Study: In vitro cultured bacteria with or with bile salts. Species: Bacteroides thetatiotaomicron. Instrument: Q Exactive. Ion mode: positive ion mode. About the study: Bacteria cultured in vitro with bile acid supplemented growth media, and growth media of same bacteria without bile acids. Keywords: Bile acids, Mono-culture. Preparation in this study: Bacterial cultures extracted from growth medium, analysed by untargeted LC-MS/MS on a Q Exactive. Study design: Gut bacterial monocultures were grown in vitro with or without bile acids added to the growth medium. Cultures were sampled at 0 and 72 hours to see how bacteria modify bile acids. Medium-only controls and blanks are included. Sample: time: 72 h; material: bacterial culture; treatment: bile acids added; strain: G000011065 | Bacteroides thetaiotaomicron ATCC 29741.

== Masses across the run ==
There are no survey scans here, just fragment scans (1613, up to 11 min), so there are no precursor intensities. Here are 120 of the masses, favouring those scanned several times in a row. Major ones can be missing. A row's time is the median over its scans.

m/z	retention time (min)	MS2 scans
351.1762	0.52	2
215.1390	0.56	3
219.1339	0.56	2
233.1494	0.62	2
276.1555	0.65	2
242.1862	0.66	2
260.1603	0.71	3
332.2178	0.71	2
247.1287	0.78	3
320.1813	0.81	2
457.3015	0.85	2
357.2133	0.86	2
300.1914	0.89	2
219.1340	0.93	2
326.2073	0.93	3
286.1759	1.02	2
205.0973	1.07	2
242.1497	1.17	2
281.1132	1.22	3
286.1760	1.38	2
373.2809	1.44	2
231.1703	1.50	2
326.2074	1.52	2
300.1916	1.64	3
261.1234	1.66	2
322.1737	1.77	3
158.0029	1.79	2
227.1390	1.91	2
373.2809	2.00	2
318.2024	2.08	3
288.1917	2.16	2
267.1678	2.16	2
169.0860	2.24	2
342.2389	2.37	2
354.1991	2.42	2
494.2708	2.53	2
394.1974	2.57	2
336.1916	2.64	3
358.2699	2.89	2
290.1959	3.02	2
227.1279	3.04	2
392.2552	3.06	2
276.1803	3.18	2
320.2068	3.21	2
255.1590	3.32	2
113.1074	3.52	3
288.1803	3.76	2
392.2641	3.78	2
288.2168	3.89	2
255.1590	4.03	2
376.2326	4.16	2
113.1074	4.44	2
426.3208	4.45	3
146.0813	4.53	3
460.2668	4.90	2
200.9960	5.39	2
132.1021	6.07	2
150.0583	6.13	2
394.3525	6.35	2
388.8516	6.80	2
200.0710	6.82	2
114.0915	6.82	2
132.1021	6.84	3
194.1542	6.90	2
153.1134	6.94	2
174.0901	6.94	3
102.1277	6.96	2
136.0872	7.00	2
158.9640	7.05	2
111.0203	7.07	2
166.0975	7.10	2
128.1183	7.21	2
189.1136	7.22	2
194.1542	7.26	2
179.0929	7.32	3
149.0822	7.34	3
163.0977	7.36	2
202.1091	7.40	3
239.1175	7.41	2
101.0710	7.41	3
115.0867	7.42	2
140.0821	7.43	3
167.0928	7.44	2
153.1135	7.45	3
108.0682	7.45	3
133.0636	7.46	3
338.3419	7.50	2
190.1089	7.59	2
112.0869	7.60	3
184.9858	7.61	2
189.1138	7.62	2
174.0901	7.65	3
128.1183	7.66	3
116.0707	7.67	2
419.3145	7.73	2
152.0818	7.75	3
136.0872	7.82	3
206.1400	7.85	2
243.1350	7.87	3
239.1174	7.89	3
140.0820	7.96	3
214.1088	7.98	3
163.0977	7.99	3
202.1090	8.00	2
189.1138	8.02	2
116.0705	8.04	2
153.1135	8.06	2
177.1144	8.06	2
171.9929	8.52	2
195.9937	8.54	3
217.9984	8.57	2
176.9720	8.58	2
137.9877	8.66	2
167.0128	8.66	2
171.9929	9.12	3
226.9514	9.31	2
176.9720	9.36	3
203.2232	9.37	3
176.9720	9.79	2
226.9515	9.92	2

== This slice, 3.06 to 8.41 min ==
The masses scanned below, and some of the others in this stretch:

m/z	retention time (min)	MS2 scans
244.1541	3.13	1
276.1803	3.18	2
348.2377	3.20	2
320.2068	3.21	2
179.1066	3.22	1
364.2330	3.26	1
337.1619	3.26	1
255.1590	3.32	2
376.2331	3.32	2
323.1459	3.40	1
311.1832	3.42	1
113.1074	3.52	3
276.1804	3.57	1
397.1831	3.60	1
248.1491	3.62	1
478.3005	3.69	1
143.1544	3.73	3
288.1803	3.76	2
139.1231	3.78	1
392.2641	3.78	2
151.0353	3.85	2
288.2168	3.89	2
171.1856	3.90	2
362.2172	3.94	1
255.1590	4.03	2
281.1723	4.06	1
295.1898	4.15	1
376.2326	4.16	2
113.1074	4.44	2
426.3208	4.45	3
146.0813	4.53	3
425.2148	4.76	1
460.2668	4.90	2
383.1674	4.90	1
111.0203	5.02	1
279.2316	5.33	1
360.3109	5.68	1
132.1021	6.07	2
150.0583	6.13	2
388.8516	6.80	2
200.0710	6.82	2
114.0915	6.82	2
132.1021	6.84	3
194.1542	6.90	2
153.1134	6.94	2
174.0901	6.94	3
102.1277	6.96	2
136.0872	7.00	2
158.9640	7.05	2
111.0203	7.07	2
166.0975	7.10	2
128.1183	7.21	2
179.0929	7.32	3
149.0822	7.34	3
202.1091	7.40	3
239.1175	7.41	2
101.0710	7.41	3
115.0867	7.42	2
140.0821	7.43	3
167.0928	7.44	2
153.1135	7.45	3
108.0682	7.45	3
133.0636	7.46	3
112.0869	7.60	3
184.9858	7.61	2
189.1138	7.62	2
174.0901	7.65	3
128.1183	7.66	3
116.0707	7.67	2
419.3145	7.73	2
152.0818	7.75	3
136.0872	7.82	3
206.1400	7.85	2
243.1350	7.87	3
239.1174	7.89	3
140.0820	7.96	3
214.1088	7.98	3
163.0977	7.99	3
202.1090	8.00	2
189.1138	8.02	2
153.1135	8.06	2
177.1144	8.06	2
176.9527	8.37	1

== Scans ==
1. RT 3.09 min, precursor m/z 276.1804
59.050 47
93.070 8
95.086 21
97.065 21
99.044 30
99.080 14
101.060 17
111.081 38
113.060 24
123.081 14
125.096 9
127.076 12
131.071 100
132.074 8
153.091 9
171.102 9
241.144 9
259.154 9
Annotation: The ion is C13H26NO5+.
Annotated peaks: 59.050: C3H7O+; 93.070: C7H9+; 95.086: C7H11+ (loss of C6H15NO5); 97.065: C6H9O+ (loss of C7H17NO4); 99.044: C5H7O2+ (loss of C8H19NO3); 99.080: C6H11O+ (loss of C7H15NO4); 101.060: C5H9O2+ (loss of C8H17NO3); 111.081: C7H11O+ (loss of C6H15NO4); 113.060: C6H9O2+ (loss of C7H17NO3); 123.081: C8H11O+; 125.096: C8H13O+ (loss of C5H13NO4); 127.076: C7H11O2+ (loss of C6H15NO3); 131.071: C6H11O3+ (loss of C7H15NO2); 171.102: C9H15O3+ (loss of C4H11NO2); 241.144: C13H21O4+ (loss of H2O + NH3); 259.154: C13H23O5+ (loss of NH3)

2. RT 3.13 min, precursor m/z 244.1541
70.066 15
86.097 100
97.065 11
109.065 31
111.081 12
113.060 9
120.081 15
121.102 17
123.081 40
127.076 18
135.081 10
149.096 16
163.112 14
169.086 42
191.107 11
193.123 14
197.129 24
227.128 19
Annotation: The ion is C12H22NO4+.
Annotated peaks: 97.065: C6H9O+ (loss of C6H13NO3); 109.065: C7H9O+ (loss of C5H13NO3); 111.081: C7H11O+ (loss of C5H11NO3); 113.060: C6H9O2+ (loss of C6H13NO2); 121.102: C9H13+ (loss of C3H9NO4); 123.081: C8H11O+ (loss of C4H11NO3); 127.076: C7H11O2+ (loss of C5H11NO2); 135.081: C9H11O+; 149.096: C10H13O+; 163.112: C11H15O+; 169.086: C9H13O3+ (loss of C3H9NO); 191.107: C12H15O2+ (loss of 2 H2O + NH3); 227.128: C12H19O4+ (loss of NH3)

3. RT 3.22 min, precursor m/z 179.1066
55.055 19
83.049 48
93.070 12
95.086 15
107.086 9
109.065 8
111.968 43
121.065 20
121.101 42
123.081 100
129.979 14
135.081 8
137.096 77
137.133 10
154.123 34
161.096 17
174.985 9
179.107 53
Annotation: The ion is C11H15O2+.
Annotated peaks: 55.055: C4H7+ (loss of C7H8O2); 83.049: C5H7O+ (loss of C6H8O); 93.070: C7H9+ (loss of C4H6O2); 95.086: C7H11+ (loss of C4H4O2); 107.086: C8H11+ (loss of C3H4O2); 109.065: C7H9O+ (loss of C4H6O); 121.065: C8H9O+ (loss of C3H6O); 121.101: C9H13+ (loss of C2H2O2); 123.081: C8H11O+ (loss of C3H4O); 135.081: C9H11O+ (loss of C2H4O); 137.096: C9H13O+ (loss of C2H2O); 161.096: C11H13O+ (loss of H2O); 179.107: precursor

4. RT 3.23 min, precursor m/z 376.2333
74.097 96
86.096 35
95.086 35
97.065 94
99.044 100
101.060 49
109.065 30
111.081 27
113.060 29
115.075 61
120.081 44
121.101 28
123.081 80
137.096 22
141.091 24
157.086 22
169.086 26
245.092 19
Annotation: The ion is C18H34NO7+.
Annotated peaks: 95.086: C7H11+; 97.065: C6H9O+; 99.044: C5H7O2+; 101.060: C5H9O2+; 109.065: C7H9O+; 111.081: C7H11O+; 113.060: C6H9O2+; 115.075: C6H11O2+; 121.101: C9H13+; 123.081: C8H11O+; 137.096: C9H13O+; 141.091: C8H13O2+; 157.086: C8H13O3+; 169.086: C9H13O3+

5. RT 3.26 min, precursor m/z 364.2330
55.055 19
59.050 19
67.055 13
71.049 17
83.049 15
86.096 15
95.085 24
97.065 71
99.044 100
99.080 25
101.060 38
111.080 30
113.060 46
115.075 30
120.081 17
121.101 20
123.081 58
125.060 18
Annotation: C17H34NO7+; most likely C17H30O7 as [M+NH4]+. No structure assigned.
Annotated peaks: 55.055: C4H7+; 59.050: C3H7O+; 67.055: C5H7+; 71.049: C4H7O+; 83.049: C5H7O+; 95.085: C7H11+; 97.065: C6H9O+; 99.044: C5H7O2+; 99.080: C6H11O+; 101.060: C5H9O2+; 111.080: C7H11O+; 113.060: C6H9O2+; 115.075: C6H11O2+; 121.101: C9H13+; 123.081: C8H11O+; 125.060: C7H9O2+

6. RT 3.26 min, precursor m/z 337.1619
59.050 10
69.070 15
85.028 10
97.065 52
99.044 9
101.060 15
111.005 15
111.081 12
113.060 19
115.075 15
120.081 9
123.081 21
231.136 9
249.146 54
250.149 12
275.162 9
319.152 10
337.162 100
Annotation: Mass differences fit H2O to 319.152. Low-mass fragments fit 123.081 C8H11O+, 120.081 C8H10N+, 115.075 C6H11O2+, 113.060 C6H9O2+, 111.081 C7H11O+, 101.060 C5H9O2+, 99.044 C5H7O2+, 97.065 C6H9O+, 85.028 C4H5O2+, 69.070 C5H9+, 59.050 C3H7O+. Often a marker: 120.081 (phenylalanine immonium); isomers are possible. No confident formula. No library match.

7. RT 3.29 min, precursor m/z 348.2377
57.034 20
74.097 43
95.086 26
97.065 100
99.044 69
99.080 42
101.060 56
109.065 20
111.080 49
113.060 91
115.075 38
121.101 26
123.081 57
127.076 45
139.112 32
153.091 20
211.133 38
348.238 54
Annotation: Ranked ion formulas (unconfirmed): C17H34NO6+, score 0.84. Under C17H34NO6+: assigned product ions: 153.091 C9H13O2+, 139.112 C9H15O+, 127.076 C7H11O2+, 123.081 C8H11O+, 121.101 C9H13+, 115.075 C6H11O2+, 113.060 C6H9O2+, 111.080 C7H11O+, 109.065 C7H9O+, 101.060 C5H9O2+, 99.080 C6H11O+, 99.044 C5H7O2+, 97.065 C6H9O+, 95.086 C7H11+, 57.034 C3H5O+. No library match.

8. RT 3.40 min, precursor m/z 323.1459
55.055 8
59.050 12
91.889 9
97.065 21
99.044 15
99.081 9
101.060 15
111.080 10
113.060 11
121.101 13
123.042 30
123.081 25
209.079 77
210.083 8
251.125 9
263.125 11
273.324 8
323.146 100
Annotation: Tentative composition C15H24NaO6+.
Annotated peaks: 55.055: C4H7+; 59.050: C3H7O+; 97.065: C6H9O+; 99.044: C5H7O2+; 99.081: C6H11O+; 101.060: C5H9O2+; 111.080: C7H11O+; 113.060: C6H9O2+; 121.101: C9H13+; 123.042: C5H8NaO2+; 123.081: C8H11O+; 209.079: C9H14NaO4+ (loss of C6H10O2); 251.125: C12H20NaO4+ (loss of C3H4O2); 263.125: C13H20NaO4+ (loss of C2H4O2); 323.146: precursor

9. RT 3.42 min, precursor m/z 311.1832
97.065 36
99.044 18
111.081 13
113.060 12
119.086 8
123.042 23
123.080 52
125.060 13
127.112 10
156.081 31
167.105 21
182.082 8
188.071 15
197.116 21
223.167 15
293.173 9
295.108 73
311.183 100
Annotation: Mass differences fit H2O to 293.173. Low-mass fragments fit 156.081 C11H10N+, 127.112 C8H15O+, 119.086 C9H11+, 113.060 C6H9O2+, 111.081 C7H11O+, 99.044 C5H7O2+, 97.065 C6H9O+. No confident formula. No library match.

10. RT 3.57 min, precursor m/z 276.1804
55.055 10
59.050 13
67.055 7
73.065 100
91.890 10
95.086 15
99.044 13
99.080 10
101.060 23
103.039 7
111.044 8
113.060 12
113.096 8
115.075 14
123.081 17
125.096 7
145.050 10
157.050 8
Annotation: C13H26NO5+; most likely C13H22O5 as [M+NH4]+. No structure assigned.
Annotated peaks: 55.055: C4H7+; 59.050: C3H7O+; 67.055: C5H7+; 73.065: C4H9O+; 95.086: C7H11+ (loss of C6H15NO5); 99.044: C5H7O2+ (loss of C8H19NO3); 99.080: C6H11O+ (loss of C7H15NO4); 101.060: C5H9O2+ (loss of C8H17NO3); 103.039: C4H7O3+ (loss of C9H19NO2); 111.044: C6H7O2+; 113.060: C6H9O2+ (loss of C7H17NO3); 113.096: C7H13O+ (loss of C6H13NO4); 115.075: C6H11O2+ (loss of C7H15NO3); 123.081: C8H11O+; 125.096: C8H13O+ (loss of C5H13NO4); 145.050: C6H9O4+ (loss of C7H17NO)

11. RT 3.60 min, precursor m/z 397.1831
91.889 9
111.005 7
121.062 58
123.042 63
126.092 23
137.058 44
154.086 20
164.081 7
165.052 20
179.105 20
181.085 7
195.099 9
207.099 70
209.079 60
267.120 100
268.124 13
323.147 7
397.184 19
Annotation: C18H30NaO8+; most likely C18H30O8 as [M+Na]+. No structure assigned.
Annotated peaks: 111.005: C3H4NaO3+; 121.062: C6H10NaO+; 123.042: C5H8NaO2+; 137.058: C6H10NaO2+; 165.052: C7H10NaO3+; 179.105: C9H16NaO2+; 195.099: C9H16NaO3+; 207.099: C10H16NaO3+ (loss of C8H14O5); 209.079: C9H14NaO4+ (loss of C9H16O4); 267.120: C12H20NaO5+ (loss of C6H10O3); 323.147: C15H24NaO6+ (loss of C3H6O2); 397.184: precursor

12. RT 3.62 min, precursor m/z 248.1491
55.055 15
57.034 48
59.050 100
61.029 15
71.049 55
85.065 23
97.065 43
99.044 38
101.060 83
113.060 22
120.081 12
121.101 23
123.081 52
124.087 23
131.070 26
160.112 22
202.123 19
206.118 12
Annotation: C11H22NO5+; most likely C11H18O5 as [M+NH4]+. No structure assigned.
Annotated peaks: 55.055: C4H7+ (loss of C7H15NO5); 57.034: C3H5O+ (loss of C8H17NO4); 59.050: C3H7O+ (loss of C8H15NO4); 61.029: C2H5O2+ (loss of C9H17NO3); 71.049: C4H7O+ (loss of C7H15NO4); 85.065: C5H9O+ (loss of C6H13NO4); 97.065: C6H9O+ (loss of C5H13NO4); 99.044: C5H7O2+ (loss of C6H15NO3); 101.060: C5H9O2+ (loss of C6H13NO3); 113.060: C6H9O2+ (loss of C5H13NO3); 121.101: C9H13+; 123.081: C8H11O+; 131.070: C6H11O3+ (loss of C5H11NO2)

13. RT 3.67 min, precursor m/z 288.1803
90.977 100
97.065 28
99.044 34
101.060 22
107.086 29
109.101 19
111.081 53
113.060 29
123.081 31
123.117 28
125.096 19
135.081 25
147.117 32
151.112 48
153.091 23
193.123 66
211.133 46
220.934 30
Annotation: Tentative composition C14H26NO5+.
Annotated peaks: 97.065: C6H9O+ (loss of C8H17NO4); 99.044: C5H7O2+ (loss of C9H19NO3); 101.060: C5H9O2+ (loss of C9H17NO3); 107.086: C8H11+ (loss of C6H15NO5); 109.101: C8H13+ (loss of C6H13NO5); 111.081: C7H11O+ (loss of C7H15NO4); 113.060: C6H9O2+ (loss of C8H17NO3); 123.081: C8H11O+ (loss of C6H15NO4); 123.117: C9H15+ (loss of C5H11NO5); 125.096: C8H13O+ (loss of C6H13NO4); 135.081: C9H11O+; 147.117: C11H15+; 151.112: C10H15O+ (loss of C4H11NO4); 153.091: C9H13O2+ (loss of C5H13NO3); 193.123: C12H17O2+; 211.133: C12H19O3+ (loss of C2H7NO2)

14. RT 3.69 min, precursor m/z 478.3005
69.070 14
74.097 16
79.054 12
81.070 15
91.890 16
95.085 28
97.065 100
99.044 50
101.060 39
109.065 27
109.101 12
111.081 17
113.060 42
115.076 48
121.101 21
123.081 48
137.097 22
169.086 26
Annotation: C23H44NO9+; most likely C23H40O9 as [M+NH4]+. No structure assigned.
Annotated peaks: 69.070: C5H9+; 79.054: C6H7+; 81.070: C6H9+; 95.085: C7H11+; 97.065: C6H9O+; 99.044: C5H7O2+; 101.060: C5H9O2+; 109.065: C7H9O+; 109.101: C8H13+; 111.081: C7H11O+; 113.060: C6H9O2+; 115.076: C6H11O2+; 121.101: C9H13+; 123.081: C8H11O+; 137.097: C9H13O+; 169.086: C9H13O3+

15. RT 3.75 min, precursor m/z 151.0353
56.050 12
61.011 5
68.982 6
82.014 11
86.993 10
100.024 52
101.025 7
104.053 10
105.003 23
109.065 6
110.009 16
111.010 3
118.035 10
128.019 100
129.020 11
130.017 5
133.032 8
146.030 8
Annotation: Probably not a sample metabolite as such: magnesium adduct ion, MgC5H7N2O2+.

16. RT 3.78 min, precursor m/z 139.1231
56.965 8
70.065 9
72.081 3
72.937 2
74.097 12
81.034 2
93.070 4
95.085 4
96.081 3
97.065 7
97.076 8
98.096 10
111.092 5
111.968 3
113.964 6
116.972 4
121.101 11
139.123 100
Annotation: Tentative composition C8H15N2+. The call may need more than this one scan.
Annotated peaks: 70.065: C4H8N+ (loss of C4H7N); 72.081: C4H10N+ (loss of C4H5N); 74.097: C4H12N+ (loss of C4H3N); 93.070: C7H9+ (loss of CH6N2); 95.085: C7H11+ (loss of CH4N2); 96.081: C6H10N+ (loss of C2H5N); 97.076: C5H9N2+ (loss of C3H6); 98.096: C6H12N+ (loss of C2H3N); 111.092: C6H11N2+ (loss of C2H4); 139.123: precursor

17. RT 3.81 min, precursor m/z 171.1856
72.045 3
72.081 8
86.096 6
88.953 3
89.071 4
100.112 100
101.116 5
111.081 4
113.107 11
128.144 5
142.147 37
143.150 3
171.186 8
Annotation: C10H23N2+; most likely C10H22N2 as [M+H]+. No structure assigned.
Chance of each structure for C10H22N2 [M+H]+: N,N,N',N'-tetraethylethene-1,2-diamine, CCN(C=CN(CC)CC)CC, p=17%; not listed, p=83%
Annotated peaks: 72.081: C4H10N+ (loss of C6H13N); 86.096: C5H12N+ (loss of C5H11N); 100.112: C6H14N+ (loss of C4H9N); 113.107: C6H13N2+ (loss of C4H10); 128.144: C8H18N+ (loss of C2H5N); 171.186: precursor

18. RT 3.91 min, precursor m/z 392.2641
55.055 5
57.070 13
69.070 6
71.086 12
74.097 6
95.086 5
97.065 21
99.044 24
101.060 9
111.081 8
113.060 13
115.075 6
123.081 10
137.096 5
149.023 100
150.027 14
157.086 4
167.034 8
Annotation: C19H38NO7+; most likely C19H34O7 as [M+NH4]+. No structure assigned. A better scan would help confirm this.
Annotated peaks: 55.055: C4H7+; 57.070: C4H9+; 69.070: C5H9+; 71.086: C5H11+; 95.086: C7H11+; 97.065: C6H9O+; 99.044: C5H7O2+; 101.060: C5H9O2+; 111.081: C7H11O+; 113.060: C6H9O2+; 115.075: C6H11O2+; 123.081: C8H11O+; 137.096: C9H13O+; 149.023: C8H5O3+; 157.086: C8H13O3+; 167.034: C8H7O4+

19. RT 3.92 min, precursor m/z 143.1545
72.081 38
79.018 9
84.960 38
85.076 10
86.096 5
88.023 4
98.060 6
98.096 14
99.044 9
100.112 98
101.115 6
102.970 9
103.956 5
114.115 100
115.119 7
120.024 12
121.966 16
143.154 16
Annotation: C8H19N2+; most likely C8H18N2 as [M+H]+. No structure assigned.
Annotated peaks: 72.081: C4H10N+ (loss of C4H9N); 85.076: C4H9N2+ (loss of C4H10); 86.096: C5H12N+ (loss of C3H7N); 98.096: C6H12N+ (loss of C2H7N); 100.112: C6H14N+ (loss of C2H5N); 143.154: precursor

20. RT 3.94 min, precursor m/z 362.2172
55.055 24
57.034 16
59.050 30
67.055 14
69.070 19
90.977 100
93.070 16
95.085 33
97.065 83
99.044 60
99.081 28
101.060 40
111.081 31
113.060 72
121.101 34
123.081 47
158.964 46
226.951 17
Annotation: C17H32NO7+; most likely C17H28O7 as [M+NH4]+. No structure assigned.
Annotated peaks: 55.055: C4H7+; 57.034: C3H5O+; 59.050: C3H7O+; 67.055: C5H7+; 69.070: C5H9+; 93.070: C7H9+; 95.085: C7H11+; 97.065: C6H9O+; 99.044: C5H7O2+; 99.081: C6H11O+; 101.060: C5H9O2+; 111.081: C7H11O+; 113.060: C6H9O2+; 121.101: C9H13+; 123.081: C8H11O+

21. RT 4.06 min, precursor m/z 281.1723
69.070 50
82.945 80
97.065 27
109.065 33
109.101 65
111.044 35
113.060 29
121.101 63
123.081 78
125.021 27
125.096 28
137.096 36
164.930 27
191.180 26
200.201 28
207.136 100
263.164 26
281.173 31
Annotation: [M+Na]+ of C14H26O4; a weak lead is Tetradecanedioic acid, O=C(O)CCCCCCCCCCCCC(=O)O or something close to it.
Annotated peaks: 69.070: C5H9+; 97.065: C6H9O+ (loss of C8H17NaO3); 109.065: C7H9O+; 109.101: C8H13+ (loss of C6H13NaO4); 111.044: C6H7O2+; 113.060: C6H9O2+ (loss of C8H17NaO2); 121.101: C9H13+; 123.081: C8H11O+; 125.021: C4H6NaO3+ (loss of C10H20O); 125.096: C8H13O+ (loss of C6H13NaO3); 137.096: C9H13O+; 207.136: C11H20NaO2+ (loss of C3H6O2); 281.173: precursor

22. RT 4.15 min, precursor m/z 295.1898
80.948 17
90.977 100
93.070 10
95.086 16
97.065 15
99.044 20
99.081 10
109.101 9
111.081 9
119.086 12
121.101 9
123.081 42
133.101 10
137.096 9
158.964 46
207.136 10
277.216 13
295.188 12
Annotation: Tentative composition C17H27O4+. Some main peaks are unassigned, so the spectrum may be mixed.

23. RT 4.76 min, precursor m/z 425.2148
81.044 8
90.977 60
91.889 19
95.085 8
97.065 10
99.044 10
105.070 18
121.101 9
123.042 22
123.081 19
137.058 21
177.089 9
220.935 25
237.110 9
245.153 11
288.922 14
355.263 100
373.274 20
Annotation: Low-mass fragments fit 123.081 C8H11O+, 121.101 C9H13+, 105.070 C8H9+, 99.044 C5H7O2+, 97.065 C6H9O+, 95.085 C7H11+. No confident formula. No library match.

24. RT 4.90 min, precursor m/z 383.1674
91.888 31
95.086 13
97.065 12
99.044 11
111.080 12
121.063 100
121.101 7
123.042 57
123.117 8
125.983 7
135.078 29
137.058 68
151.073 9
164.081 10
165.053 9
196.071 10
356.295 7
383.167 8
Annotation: C17H28NaO8+; most likely C17H28O8 as [M+Na]+. No structure assigned.
Annotated peaks: 95.086: C7H11+; 97.065: C6H9O+; 99.044: C5H7O2+; 111.080: C7H11O+; 121.063: C6H10NaO+; 121.101: C9H13+; 123.042: C5H8NaO2+; 123.117: C9H15+; 135.078: C7H12NaO+; 137.058: C6H10NaO2+; 151.073: C7H12NaO2+; 165.053: C7H10NaO3+; 383.167: precursor

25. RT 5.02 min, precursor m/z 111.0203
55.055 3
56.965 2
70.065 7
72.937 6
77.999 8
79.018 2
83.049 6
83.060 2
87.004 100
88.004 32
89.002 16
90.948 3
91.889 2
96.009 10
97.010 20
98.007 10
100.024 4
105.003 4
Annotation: No confident formula. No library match.

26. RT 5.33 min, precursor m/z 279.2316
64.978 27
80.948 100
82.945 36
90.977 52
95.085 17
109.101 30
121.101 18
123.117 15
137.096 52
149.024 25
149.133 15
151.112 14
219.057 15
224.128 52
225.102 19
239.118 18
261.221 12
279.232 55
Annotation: The ion is C18H31O2+. Some main peaks are unassigned, so the spectrum may be mixed.

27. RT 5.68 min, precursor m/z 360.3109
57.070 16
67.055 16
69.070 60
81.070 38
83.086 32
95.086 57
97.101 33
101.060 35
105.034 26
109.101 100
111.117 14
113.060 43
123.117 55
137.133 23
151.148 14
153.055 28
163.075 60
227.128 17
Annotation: C20H42NO4+; most likely C20H38O4 as [M+NH4]+. No structure assigned.
Annotated peaks: 57.070: C4H9+; 67.055: C5H7+; 69.070: C5H9+; 81.070: C6H9+; 83.086: C6H11+; 95.086: C7H11+; 97.101: C7H13+; 101.060: C5H9O2+; 105.034: C7H5O+; 109.101: C8H13+; 111.117: C8H15+; 113.060: C6H9O2+; 123.117: C9H15+; 137.133: C10H17+; 151.148: C11H19+

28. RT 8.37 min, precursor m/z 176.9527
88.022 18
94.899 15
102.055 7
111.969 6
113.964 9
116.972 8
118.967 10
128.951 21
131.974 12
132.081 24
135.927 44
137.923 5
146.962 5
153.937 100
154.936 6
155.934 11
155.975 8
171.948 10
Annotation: Likely inorganic or metal-containing ion.

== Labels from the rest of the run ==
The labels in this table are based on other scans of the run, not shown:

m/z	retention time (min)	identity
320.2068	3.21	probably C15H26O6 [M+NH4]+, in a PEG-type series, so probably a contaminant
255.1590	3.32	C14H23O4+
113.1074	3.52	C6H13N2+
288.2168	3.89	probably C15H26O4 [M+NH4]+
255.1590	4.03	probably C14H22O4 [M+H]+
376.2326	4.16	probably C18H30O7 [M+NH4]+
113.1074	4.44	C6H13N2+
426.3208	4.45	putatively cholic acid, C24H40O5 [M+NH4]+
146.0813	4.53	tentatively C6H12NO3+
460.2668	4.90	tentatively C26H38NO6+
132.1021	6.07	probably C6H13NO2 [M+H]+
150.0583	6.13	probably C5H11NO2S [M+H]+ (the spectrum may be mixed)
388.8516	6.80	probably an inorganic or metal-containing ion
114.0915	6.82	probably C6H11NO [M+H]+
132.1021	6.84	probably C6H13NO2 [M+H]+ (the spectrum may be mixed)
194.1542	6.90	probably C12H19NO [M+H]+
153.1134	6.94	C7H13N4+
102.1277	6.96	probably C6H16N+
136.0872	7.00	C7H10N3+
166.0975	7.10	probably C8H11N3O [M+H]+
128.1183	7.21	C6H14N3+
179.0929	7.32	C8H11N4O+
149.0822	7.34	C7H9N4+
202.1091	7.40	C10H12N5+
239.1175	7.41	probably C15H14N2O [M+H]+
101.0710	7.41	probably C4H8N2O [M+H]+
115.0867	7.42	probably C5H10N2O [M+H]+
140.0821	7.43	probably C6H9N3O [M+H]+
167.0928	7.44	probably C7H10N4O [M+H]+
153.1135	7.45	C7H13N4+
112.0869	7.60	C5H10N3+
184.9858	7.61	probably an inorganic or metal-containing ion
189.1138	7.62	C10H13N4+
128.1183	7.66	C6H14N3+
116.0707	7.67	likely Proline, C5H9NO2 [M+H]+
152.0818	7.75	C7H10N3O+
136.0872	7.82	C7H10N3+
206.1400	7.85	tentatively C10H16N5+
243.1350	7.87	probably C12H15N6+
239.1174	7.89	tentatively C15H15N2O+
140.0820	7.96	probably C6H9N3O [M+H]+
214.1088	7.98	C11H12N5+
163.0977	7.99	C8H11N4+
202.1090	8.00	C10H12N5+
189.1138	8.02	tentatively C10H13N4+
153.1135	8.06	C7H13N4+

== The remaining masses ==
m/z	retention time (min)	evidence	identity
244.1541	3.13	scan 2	C12H22NO4+
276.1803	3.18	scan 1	C13H26NO5+, in a PEG-type series, so probably a contaminant
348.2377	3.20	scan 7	not assigned
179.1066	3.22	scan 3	C11H15O2+
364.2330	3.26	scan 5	probably C17H30O7 [M+NH4]+, in a PEG-type series, so probably a contaminant
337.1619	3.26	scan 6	not assigned
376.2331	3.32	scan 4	C18H34NO7+
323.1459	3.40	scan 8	tentatively C15H24NaO6+
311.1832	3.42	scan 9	not assigned
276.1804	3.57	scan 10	probably C13H22O5 [M+NH4]+
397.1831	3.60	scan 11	probably C18H30O8 [M+Na]+
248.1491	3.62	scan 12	probably C11H18O5 [M+NH4]+
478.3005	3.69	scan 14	probably C23H40O9 [M+NH4]+
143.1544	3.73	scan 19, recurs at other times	probably C8H18N2 [M+H]+ (perhaps background, or a peak's tail)
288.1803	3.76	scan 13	tentatively C14H26NO5+
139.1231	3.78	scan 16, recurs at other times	tentatively C8H15N2+ (perhaps background, or a peak's tail)
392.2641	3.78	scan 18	probably C19H34O7 [M+NH4]+
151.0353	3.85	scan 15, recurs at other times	probably a magnesium adduct ion (perhaps background, or a peak's tail)
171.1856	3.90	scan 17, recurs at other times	probably C10H22N2 [M+H]+ (perhaps background, or a peak's tail)
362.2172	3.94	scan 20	probably C17H28O7 [M+NH4]+
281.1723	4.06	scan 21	tentatively Tetradecanedioic acid or an isomer, C14H26O4 [M+Na]+
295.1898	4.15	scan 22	tentatively C17H27O4+ (the spectrum may be mixed)
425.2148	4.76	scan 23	not assigned
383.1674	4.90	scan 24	probably C17H28O8 [M+Na]+
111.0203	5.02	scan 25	not assigned
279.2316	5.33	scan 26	probably C18H31O2+ (the spectrum may be mixed)
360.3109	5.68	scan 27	probably C20H38O4 [M+NH4]+
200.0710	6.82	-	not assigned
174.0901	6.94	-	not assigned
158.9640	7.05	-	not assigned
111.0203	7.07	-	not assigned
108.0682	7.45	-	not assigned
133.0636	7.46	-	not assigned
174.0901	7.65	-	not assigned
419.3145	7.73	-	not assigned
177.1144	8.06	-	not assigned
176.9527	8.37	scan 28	probably an inorganic or metal-containing ion